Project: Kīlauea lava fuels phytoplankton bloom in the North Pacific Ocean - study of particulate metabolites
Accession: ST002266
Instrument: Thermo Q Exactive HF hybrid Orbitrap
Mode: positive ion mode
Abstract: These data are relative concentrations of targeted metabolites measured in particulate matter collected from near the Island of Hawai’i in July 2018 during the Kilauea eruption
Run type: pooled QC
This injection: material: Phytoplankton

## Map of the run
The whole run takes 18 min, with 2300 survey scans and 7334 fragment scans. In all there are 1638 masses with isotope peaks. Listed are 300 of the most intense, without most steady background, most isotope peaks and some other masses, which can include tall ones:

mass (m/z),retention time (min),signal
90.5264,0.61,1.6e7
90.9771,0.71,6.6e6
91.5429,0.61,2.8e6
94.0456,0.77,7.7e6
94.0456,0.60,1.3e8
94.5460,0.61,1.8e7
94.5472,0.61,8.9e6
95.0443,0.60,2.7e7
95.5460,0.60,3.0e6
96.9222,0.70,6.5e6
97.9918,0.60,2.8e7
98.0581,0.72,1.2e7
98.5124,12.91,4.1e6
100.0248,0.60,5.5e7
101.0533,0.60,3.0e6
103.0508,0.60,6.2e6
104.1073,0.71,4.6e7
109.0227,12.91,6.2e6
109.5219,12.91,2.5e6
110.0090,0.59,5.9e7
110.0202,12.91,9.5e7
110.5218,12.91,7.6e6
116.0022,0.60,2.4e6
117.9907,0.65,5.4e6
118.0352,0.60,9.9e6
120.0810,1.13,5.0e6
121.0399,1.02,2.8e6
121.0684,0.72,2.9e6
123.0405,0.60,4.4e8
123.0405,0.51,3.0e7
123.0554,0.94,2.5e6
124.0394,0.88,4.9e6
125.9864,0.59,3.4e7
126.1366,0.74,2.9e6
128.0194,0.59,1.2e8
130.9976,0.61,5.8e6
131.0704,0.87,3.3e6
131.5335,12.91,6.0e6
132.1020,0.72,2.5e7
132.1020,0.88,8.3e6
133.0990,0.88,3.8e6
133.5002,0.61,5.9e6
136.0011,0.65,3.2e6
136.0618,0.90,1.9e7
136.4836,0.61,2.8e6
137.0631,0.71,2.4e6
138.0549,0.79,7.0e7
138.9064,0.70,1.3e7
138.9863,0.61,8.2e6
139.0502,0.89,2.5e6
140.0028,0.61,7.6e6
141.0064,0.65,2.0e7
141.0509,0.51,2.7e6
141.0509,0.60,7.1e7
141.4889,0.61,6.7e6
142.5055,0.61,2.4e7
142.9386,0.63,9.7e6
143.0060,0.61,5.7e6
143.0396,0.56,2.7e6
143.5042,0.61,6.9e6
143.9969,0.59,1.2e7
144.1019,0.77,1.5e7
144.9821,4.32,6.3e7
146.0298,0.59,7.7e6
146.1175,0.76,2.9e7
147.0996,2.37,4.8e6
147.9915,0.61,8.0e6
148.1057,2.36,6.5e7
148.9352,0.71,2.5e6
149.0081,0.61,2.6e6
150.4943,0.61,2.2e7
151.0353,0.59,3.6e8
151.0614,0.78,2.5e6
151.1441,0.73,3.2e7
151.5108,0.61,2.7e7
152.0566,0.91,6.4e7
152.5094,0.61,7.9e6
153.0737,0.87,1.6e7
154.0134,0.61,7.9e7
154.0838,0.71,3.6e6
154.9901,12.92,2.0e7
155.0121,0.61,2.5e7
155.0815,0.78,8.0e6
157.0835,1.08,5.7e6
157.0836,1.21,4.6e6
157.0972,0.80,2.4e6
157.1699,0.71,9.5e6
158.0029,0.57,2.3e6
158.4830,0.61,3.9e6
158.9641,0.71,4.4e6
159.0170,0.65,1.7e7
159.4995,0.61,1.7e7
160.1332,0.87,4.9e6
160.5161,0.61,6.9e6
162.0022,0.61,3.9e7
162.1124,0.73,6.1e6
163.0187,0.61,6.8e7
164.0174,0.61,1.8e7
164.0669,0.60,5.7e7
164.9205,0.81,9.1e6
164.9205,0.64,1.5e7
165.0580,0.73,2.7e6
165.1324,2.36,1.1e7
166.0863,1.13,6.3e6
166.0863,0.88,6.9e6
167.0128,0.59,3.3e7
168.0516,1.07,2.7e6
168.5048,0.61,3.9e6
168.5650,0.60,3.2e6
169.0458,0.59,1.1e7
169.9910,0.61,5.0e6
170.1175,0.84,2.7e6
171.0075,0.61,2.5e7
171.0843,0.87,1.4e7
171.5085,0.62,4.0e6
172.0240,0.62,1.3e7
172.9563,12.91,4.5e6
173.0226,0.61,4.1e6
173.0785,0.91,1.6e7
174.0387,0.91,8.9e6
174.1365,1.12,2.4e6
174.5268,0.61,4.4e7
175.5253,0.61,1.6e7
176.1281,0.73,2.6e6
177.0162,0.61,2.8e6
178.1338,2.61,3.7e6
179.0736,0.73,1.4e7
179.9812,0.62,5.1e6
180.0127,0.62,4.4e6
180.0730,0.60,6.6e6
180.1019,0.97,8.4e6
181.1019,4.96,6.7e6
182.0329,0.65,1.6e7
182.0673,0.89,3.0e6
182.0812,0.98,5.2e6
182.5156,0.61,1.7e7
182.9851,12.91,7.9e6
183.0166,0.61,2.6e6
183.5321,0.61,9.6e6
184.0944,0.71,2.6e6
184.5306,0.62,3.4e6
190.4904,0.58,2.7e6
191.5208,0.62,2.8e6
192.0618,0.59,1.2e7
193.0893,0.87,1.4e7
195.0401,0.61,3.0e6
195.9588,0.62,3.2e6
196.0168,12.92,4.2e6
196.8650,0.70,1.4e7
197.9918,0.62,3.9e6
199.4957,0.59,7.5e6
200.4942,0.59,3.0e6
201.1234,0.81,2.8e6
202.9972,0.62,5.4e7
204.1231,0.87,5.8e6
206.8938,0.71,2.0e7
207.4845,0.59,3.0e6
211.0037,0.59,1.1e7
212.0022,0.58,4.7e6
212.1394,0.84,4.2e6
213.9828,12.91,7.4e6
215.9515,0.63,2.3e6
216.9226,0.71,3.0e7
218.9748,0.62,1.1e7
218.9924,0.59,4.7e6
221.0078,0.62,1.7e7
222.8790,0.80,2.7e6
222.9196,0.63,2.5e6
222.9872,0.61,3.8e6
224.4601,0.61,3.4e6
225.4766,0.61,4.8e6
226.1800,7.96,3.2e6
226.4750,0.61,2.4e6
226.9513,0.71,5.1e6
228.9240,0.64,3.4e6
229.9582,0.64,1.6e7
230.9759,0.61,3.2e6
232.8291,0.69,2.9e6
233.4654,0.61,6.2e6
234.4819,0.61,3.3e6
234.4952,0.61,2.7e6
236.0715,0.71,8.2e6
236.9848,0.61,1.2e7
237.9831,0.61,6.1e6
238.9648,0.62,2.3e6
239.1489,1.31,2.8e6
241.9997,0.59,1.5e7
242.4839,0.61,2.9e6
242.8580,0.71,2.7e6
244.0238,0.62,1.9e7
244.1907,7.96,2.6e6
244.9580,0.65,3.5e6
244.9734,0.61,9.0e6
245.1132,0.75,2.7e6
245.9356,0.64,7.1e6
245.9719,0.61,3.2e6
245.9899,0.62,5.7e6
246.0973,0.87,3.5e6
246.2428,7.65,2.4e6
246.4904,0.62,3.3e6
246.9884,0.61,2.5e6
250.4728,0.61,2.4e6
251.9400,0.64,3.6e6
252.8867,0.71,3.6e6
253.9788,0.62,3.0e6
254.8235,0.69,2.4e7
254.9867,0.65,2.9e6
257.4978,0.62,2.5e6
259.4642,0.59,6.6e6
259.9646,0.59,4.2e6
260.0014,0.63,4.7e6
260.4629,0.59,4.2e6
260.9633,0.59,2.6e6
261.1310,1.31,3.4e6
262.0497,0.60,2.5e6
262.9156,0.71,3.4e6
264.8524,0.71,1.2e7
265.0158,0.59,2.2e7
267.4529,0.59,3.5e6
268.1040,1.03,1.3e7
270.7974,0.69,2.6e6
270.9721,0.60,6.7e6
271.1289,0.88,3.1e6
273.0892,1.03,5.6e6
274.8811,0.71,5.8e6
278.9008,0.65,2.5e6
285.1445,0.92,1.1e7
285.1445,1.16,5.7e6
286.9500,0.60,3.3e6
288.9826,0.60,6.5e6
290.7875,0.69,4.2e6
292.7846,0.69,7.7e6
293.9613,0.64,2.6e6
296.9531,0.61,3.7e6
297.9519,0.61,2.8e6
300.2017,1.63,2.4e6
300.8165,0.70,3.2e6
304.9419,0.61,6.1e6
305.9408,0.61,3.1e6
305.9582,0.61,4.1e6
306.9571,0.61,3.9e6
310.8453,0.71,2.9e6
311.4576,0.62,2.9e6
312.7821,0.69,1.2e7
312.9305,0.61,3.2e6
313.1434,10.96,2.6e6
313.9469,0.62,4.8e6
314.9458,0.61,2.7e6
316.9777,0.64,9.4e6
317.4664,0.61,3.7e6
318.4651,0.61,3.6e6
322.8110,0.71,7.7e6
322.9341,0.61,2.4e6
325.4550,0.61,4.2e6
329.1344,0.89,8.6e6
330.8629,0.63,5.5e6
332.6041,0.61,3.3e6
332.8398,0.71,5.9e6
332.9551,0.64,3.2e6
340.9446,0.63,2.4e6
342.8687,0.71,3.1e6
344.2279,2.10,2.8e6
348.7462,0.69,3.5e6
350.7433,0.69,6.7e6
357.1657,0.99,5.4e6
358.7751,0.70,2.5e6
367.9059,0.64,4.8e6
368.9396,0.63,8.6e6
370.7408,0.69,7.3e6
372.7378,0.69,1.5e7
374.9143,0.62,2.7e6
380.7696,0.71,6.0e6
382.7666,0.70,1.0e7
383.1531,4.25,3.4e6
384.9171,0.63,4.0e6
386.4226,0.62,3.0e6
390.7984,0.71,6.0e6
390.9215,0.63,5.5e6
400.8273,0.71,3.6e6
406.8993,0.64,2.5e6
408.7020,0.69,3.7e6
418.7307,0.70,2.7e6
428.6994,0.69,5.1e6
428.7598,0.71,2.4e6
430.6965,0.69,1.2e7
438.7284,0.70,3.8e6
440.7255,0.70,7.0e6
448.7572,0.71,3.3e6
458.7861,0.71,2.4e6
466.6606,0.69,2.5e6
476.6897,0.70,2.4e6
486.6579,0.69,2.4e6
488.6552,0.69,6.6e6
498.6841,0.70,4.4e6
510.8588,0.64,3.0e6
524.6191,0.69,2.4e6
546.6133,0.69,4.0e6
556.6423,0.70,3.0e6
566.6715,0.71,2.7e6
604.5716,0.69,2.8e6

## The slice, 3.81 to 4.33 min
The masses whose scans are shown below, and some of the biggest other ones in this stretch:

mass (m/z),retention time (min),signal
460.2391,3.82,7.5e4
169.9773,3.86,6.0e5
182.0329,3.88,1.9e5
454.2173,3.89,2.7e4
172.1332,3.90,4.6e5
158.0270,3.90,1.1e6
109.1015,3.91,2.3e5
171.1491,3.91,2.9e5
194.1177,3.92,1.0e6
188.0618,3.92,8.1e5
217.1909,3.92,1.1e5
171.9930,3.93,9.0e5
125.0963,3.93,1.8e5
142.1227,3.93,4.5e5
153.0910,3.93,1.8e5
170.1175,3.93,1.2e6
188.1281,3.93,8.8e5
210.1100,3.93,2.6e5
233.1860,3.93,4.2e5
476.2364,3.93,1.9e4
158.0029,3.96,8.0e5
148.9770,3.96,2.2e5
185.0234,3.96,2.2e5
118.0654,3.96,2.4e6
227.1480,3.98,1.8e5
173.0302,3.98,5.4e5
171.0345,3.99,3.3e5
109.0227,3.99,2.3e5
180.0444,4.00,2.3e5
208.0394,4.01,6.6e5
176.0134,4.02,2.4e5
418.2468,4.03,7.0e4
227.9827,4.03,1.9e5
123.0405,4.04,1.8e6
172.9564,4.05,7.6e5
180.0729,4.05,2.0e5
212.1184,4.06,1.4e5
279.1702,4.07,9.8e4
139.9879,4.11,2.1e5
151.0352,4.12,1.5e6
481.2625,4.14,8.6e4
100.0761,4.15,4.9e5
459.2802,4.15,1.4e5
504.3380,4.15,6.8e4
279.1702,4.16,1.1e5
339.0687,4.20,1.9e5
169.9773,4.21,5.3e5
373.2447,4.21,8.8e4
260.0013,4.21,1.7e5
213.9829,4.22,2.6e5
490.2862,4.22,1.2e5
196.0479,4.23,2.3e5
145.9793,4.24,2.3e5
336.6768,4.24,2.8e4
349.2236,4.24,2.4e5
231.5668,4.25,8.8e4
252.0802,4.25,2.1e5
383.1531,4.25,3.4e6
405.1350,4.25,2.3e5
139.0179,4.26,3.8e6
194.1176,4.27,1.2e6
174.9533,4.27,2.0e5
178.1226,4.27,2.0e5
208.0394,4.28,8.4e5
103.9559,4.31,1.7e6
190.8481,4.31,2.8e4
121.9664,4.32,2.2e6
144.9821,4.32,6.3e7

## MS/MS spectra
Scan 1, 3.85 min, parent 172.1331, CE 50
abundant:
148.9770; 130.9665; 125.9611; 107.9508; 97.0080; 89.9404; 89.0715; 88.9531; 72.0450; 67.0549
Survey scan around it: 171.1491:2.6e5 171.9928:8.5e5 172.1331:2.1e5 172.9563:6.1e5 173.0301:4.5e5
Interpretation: The ion is C9H18NO2+. Much of the strong signal is not assigned to this ion. The spectrum may be mixed.

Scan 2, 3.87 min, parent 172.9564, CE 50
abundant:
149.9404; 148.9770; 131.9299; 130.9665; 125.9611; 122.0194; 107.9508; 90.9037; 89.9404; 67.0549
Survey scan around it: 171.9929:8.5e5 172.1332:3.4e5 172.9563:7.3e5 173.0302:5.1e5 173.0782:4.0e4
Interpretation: Reads as inorganic or metal-containing ion.

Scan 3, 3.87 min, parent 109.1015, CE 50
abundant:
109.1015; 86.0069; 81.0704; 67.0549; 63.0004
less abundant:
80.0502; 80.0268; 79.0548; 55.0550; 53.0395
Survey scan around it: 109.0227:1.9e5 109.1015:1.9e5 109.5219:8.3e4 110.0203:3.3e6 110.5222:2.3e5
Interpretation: The ion is C8H13+.
Peak formulas, by exact mass: 109.1015 = precursor; 81.0704 = C6H9+ (loss of C2H4); 79.0548 = C6H7+ (loss of C2H6); 67.0549 = C5H7+ (loss of C3H6); 55.0550 = C4H7+ (loss of C4H6); 53.0395 = C4H5+ (loss of C4H8)

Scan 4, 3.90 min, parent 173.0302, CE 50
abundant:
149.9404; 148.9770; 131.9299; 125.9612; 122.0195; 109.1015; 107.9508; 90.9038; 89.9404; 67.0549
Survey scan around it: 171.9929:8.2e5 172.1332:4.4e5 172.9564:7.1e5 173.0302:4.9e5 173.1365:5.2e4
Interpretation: Reads as inorganic or metal-containing ion. The spectrum may be mixed.

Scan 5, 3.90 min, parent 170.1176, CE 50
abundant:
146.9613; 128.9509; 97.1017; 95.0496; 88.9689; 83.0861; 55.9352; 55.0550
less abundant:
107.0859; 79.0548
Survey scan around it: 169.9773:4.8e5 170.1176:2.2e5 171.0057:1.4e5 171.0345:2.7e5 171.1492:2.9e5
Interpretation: The ion is C9H16NO2+. Much of the strong signal is not assigned to this ion. The spectrum may be mixed.

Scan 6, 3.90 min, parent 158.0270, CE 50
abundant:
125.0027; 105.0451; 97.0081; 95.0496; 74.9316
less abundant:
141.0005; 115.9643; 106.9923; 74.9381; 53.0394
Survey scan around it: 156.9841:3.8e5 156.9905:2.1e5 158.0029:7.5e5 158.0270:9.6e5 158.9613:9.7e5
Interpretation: The ion is C6H8NO2S+. Much of the strong signal is not assigned to this ion.

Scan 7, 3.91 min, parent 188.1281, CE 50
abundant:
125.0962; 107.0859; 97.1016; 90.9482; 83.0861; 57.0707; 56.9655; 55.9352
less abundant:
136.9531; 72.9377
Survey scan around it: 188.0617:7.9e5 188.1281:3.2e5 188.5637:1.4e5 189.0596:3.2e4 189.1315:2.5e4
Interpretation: The ion is C9H18NO3+. Much of the strong signal is not assigned to this ion. The spectrum may be mixed.

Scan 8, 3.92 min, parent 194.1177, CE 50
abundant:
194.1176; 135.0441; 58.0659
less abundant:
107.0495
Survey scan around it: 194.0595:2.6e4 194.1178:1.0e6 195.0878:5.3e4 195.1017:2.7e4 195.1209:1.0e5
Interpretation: [M]+ of C11H16NO2; best candidate, uncertain: (4-carboxyphenyl)methyl-trimethylazanium, C[N+](C)(C)Cc1ccc(C(=O)O)cc1.
Peak formulas, by exact mass: 194.1176 = precursor; 135.0441 = C8H7O2+ (loss of C3H9N); 107.0495 = C7H7O+ (loss of C4H9NO); 58.0659 = C3H8N+
Possible structures for C11H16NO2 [M]+ (probability): (4-carboxyphenyl)methyl-trimethylazanium, C[N+](C)(C)Cc1ccc(C(=O)O)cc1 (58%); (3-carboxyphenyl)methyl-trimethylazanium, C[N+](C)(C)Cc1cccc(C(=O)O)c1 (6%); other (36%)

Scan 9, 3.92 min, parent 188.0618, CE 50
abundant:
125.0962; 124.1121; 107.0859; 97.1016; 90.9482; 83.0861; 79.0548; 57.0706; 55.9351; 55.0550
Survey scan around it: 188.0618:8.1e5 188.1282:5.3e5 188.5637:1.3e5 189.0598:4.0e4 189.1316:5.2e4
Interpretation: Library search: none. Formula: undetermined.

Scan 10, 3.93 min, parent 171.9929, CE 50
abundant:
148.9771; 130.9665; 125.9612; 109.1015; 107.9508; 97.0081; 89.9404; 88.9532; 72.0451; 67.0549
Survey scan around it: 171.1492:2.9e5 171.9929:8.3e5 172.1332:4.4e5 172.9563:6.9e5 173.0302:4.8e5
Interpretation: Reads as inorganic or metal-containing ion.

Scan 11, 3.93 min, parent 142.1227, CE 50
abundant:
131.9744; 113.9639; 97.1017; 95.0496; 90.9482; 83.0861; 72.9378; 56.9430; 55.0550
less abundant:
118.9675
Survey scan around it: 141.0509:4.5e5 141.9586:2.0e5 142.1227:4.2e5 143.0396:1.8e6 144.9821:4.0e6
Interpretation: Tentative composition C8H16NO+. May be an in-source fragment. Much of the strong signal is not assigned to this ion. The spectrum may be mixed.

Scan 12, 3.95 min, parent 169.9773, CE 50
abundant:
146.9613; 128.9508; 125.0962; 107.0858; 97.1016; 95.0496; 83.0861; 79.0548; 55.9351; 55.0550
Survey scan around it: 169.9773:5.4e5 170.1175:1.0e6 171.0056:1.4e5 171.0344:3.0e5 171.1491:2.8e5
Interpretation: Reads as iron adduct ion (FeC4H6N2O2+). This scan alone may not settle the call. The spectrum may be mixed.

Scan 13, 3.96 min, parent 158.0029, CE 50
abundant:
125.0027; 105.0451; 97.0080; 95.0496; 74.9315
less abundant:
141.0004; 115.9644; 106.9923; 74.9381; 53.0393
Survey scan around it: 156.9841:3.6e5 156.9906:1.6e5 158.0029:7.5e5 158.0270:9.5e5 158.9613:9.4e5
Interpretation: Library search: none. Formula: undetermined. The spectrum may be mixed.

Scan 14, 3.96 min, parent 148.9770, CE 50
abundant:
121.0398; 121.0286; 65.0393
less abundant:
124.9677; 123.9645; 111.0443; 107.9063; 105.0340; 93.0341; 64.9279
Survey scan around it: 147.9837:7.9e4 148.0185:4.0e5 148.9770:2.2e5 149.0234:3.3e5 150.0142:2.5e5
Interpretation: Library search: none. Formula: undetermined. The spectrum may be mixed.

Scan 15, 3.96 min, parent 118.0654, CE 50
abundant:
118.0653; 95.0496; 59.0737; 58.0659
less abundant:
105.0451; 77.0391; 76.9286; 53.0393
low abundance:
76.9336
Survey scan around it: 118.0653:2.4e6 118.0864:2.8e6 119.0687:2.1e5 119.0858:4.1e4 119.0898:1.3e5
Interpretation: The ion is C8H8N+. The spectrum may be mixed.

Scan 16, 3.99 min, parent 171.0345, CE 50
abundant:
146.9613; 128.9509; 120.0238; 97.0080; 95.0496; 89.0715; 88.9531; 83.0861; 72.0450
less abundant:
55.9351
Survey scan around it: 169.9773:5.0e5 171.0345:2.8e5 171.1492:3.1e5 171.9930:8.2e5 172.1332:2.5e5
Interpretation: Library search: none. Formula: undetermined. The spectrum may be mixed.

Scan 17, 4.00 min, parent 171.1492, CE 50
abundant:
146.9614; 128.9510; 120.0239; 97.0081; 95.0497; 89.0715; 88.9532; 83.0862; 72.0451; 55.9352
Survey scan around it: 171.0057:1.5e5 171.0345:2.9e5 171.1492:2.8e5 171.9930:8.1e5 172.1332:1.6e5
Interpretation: Tentative composition C9H19N2O+. Much of the strong signal is not assigned to this ion. The spectrum may be mixed.

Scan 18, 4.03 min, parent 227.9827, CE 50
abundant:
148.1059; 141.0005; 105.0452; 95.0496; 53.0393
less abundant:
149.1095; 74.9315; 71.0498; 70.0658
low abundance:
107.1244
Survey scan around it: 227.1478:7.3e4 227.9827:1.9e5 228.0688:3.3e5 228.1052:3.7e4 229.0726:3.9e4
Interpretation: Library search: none. Formula: undetermined. The spectrum may be mixed.

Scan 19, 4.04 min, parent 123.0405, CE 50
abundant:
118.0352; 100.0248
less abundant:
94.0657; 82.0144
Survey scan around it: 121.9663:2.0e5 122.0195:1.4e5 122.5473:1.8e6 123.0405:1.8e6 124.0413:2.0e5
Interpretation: Reads as magnesium adduct ion (MgC4H7N2O+). The spectrum may be mixed.

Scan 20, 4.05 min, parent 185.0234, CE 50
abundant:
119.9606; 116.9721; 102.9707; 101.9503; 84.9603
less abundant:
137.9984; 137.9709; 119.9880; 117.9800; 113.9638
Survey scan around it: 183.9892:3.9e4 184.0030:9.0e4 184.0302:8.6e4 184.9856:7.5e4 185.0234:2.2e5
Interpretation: Reads as inorganic or metal-containing ion.

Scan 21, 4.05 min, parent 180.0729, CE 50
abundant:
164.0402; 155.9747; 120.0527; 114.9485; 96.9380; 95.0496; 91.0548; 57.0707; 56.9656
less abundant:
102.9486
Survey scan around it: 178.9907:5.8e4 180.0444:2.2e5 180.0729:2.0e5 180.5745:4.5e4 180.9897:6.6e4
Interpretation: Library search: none. Formula: undetermined. The spectrum may be mixed.

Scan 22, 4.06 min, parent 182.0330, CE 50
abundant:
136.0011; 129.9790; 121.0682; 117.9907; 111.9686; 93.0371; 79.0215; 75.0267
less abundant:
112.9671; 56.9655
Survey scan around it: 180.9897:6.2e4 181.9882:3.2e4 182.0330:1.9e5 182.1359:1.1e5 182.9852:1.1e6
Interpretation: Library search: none. Formula: undetermined.

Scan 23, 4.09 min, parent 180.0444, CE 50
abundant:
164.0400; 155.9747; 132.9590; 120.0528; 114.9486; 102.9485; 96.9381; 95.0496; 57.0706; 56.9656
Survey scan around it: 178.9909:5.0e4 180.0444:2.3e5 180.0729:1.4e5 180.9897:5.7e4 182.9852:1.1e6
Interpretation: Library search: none. Formula: undetermined.

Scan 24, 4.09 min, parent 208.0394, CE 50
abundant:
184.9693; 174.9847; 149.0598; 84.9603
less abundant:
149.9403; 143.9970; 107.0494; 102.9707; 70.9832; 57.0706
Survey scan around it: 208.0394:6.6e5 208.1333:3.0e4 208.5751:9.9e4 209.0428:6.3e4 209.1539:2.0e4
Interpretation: Reads as inorganic or metal-containing ion.

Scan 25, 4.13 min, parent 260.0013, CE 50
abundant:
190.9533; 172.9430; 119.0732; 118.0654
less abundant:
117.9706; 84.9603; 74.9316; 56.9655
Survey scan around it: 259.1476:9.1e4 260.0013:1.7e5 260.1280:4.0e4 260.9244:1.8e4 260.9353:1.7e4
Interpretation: Reads as inorganic or metal-containing ion.

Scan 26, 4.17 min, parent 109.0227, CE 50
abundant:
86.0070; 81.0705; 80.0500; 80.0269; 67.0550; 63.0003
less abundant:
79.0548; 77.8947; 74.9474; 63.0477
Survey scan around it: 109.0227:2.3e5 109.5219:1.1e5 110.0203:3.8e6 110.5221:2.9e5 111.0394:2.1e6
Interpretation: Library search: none. Formula: undetermined.

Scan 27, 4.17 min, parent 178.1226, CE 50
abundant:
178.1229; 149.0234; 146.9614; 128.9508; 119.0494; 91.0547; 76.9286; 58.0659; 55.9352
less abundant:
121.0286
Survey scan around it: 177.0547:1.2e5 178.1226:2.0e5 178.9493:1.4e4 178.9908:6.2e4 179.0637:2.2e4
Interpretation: C11H16NO+; most likely C11H15NO as [M+H]+. No structure assigned. Much of the strong signal is not assigned to this ion.

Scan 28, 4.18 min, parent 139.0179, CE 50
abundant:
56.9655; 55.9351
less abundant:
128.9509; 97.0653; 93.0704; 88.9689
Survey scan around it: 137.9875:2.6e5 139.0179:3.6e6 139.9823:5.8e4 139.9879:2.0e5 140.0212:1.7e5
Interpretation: Reads as inorganic or metal-containing ion. This scan alone may not settle the call.

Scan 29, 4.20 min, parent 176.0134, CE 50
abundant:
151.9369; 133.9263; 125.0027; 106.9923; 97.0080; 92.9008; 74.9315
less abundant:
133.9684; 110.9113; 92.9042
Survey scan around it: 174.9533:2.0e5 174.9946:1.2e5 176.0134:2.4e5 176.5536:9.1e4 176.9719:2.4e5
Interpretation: Reads as inorganic or metal-containing ion.

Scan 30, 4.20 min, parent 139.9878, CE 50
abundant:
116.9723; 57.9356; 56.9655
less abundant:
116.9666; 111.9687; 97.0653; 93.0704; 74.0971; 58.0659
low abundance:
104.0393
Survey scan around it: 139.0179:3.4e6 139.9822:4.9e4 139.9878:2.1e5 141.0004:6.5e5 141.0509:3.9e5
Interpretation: Reads as inorganic or metal-containing ion. The spectrum may be mixed.

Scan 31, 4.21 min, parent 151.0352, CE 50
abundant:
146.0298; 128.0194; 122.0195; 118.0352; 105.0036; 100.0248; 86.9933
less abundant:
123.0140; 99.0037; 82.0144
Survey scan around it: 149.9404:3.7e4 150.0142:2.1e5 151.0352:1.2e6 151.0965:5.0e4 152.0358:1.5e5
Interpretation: Reads as magnesium adduct ion (MgC5H7N2O2+).

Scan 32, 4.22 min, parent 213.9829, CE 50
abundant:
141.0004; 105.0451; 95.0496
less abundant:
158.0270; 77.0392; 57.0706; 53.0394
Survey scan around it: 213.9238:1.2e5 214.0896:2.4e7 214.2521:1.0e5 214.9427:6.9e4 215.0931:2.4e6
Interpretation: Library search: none. Formula: undetermined. The spectrum may be mixed.

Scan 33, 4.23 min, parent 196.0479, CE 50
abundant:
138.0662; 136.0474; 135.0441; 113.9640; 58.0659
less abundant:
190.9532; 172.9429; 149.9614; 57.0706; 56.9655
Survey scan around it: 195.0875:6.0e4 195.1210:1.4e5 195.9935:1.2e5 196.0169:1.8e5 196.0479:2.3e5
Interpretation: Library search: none. Formula: undetermined. The spectrum may be mixed.

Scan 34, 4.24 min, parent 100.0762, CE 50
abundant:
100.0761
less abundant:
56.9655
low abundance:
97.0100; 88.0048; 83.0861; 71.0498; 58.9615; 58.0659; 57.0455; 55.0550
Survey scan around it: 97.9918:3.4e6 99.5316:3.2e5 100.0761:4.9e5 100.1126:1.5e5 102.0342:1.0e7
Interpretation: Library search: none. Formula: undetermined. Neutral losses: C2H2O to 58.0659, CH3NO to 55.0550. The spectrum may be mixed.

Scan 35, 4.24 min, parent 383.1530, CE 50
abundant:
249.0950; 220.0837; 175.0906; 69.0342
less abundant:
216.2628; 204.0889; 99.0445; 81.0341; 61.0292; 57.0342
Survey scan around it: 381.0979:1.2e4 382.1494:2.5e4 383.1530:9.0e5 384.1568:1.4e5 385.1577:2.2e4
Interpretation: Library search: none. Formula: undetermined.

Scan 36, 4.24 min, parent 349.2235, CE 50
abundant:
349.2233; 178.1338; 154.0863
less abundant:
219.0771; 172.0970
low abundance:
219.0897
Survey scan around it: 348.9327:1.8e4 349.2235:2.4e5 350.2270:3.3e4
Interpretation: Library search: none. Formula: undetermined.

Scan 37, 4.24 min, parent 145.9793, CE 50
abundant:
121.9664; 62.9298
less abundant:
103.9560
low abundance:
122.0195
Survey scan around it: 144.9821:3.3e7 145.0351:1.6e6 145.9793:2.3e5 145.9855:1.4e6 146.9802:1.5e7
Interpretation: Reads as inorganic or metal-containing ion. The spectrum may be mixed.

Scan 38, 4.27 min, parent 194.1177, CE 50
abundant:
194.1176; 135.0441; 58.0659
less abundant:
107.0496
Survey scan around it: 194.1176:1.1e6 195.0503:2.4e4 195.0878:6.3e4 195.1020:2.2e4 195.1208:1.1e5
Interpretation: [M]+ of C11H16NO2; best candidate, uncertain: (4-carboxyphenyl)methyl-trimethylazanium, C[N+](C)(C)Cc1ccc(C(=O)O)cc1.
Peak formulas, by exact mass: 194.1176 = precursor; 135.0441 = C8H7O2+ (loss of C3H9N); 107.0496 = C7H7O+ (loss of C4H9NO); 58.0659 = C3H8N+
Possible structures for C11H16NO2 [M]+ (probability): (4-carboxyphenyl)methyl-trimethylazanium, C[N+](C)(C)Cc1ccc(C(=O)O)cc1 (58%); (3-carboxyphenyl)methyl-trimethylazanium, C[N+](C)(C)Cc1cccc(C(=O)O)c1 (6%); other (36%)

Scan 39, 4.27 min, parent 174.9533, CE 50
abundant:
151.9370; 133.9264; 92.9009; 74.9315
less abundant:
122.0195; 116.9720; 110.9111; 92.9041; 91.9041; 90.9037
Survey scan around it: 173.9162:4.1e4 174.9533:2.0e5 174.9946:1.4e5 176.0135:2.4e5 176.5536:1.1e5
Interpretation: Reads as inorganic or metal-containing ion.

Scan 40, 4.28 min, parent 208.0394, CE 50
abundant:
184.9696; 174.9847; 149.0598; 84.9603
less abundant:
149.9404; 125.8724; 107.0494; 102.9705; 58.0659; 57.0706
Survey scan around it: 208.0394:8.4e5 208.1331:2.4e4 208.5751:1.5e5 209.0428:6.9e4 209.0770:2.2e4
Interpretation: Reads as inorganic or metal-containing ion.

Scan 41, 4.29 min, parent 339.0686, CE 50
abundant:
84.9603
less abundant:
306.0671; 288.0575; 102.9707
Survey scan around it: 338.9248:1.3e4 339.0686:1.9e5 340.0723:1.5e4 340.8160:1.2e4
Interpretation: Reads as inorganic or metal-containing ion.

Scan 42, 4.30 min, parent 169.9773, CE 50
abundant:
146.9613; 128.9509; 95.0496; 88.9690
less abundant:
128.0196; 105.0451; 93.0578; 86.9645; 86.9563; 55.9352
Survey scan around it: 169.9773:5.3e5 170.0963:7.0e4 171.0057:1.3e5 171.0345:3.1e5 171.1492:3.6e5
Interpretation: Reads as inorganic or metal-containing ion.

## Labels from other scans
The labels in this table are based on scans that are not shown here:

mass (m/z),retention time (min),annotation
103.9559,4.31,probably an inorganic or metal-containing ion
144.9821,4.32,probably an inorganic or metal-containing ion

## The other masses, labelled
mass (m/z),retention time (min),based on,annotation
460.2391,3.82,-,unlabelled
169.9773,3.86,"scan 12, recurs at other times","probably an iron adduct ion (perhaps background, or a peak's tail)"
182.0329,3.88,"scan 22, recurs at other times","unlabelled (perhaps background, or a peak's tail)"
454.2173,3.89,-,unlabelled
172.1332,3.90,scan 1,probably C9H18NO2+ (the spectrum may be mixed)
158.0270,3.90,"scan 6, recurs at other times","probably C6H8NO2S+ (the spectrum may be mixed) (perhaps background, or a peak's tail)"
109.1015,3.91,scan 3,C8H13+
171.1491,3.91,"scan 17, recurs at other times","tentatively C9H19N2O+ (the spectrum may be mixed) (perhaps background, or a peak's tail)"
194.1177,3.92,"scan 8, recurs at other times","tentatively (4-carboxyphenyl)methyl-trimethylazanium, C11H16NO2 [M]+, usually a lab contaminant (perhaps background, or a peak's tail)"
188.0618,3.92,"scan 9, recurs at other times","unlabelled (perhaps background, or a peak's tail)"
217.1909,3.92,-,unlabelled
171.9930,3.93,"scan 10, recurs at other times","probably an inorganic or metal-containing ion (perhaps background, or a peak's tail)"
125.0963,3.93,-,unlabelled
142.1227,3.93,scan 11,tentatively C8H16NO+ (the spectrum may be mixed)
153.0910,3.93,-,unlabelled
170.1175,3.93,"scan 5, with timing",probably [M+H-H2O]+ of the molecule that gives 188.1281 (C9H17NO3)
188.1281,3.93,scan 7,"probably C9H18NO3+ (the spectrum may be mixed), which with 210.1100 and 170.1175 fits [M+H]+ of C9H17NO3"
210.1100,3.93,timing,probably [M+Na]+ of the molecule that gives 188.1281 (C9H17NO3)
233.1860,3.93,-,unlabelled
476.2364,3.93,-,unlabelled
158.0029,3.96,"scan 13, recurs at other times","unlabelled (perhaps background, or a peak's tail)"
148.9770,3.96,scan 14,unlabelled
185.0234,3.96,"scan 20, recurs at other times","probably an inorganic or metal-containing ion (perhaps background, or a peak's tail)"
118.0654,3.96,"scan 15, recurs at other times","probably C8H8N+ (the spectrum may be mixed) (perhaps background, or a peak's tail)"
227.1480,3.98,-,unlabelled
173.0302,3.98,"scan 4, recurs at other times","probably an inorganic or metal-containing ion (perhaps background, or a peak's tail)"
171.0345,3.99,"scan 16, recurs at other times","unlabelled (perhaps background, or a peak's tail)"
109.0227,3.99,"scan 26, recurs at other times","unlabelled (perhaps background, or a peak's tail)"
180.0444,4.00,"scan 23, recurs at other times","unlabelled (perhaps background, or a peak's tail)"
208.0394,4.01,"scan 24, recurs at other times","probably an inorganic or metal-containing ion (perhaps background, or a peak's tail)"
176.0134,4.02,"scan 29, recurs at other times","probably an inorganic or metal-containing ion (perhaps background, or a peak's tail)"
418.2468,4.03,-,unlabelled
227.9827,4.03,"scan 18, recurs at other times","unlabelled (perhaps background, or a peak's tail)"
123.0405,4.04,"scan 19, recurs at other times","probably a magnesium adduct ion (perhaps background, or a peak's tail)"
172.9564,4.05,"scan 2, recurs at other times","probably an inorganic or metal-containing ion (perhaps background, or a peak's tail)"
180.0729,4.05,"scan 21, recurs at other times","unlabelled (perhaps background, or a peak's tail)"
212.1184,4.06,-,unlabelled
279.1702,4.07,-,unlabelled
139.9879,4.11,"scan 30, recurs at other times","probably an inorganic or metal-containing ion (perhaps background, or a peak's tail)"
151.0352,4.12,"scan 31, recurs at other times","probably a magnesium adduct ion (perhaps background, or a peak's tail)"
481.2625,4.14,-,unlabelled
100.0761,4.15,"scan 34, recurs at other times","unlabelled (perhaps background, or a peak's tail)"
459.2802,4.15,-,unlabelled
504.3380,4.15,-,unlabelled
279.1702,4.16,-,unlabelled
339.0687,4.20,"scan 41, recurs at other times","probably an inorganic or metal-containing ion (perhaps background, or a peak's tail)"
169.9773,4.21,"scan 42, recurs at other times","probably an inorganic or metal-containing ion (perhaps background, or a peak's tail)"
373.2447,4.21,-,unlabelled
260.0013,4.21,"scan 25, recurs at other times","probably an inorganic or metal-containing ion (perhaps background, or a peak's tail)"
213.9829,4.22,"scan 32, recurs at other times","unlabelled (perhaps background, or a peak's tail)"
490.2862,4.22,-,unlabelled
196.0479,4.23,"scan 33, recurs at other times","unlabelled (perhaps background, or a peak's tail)"
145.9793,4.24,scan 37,probably an inorganic or metal-containing ion
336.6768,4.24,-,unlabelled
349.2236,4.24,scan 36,unlabelled
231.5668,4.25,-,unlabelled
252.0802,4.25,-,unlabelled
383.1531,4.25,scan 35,unlabelled
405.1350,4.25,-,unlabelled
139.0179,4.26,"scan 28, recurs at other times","probably an inorganic or metal-containing ion (perhaps background, or a peak's tail)"
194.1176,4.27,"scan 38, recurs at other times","tentatively (4-carboxyphenyl)methyl-trimethylazanium, C11H16NO2 [M]+, usually a lab contaminant (perhaps background, or a peak's tail)"
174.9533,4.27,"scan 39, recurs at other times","probably an inorganic or metal-containing ion (perhaps background, or a peak's tail)"
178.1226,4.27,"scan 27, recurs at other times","probably C11H15NO [M+H]+ (the spectrum may be mixed) (perhaps background, or a peak's tail)"
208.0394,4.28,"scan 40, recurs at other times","probably an inorganic or metal-containing ion (perhaps background, or a peak's tail)"
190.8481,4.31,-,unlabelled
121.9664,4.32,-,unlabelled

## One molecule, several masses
- At 3.93 min, 3 masses probably come from one molecule, C9H17NO3: 188.1281 [M+H]+, 210.1100 [M+Na]+ and 170.1175 [M+H-H2O]+.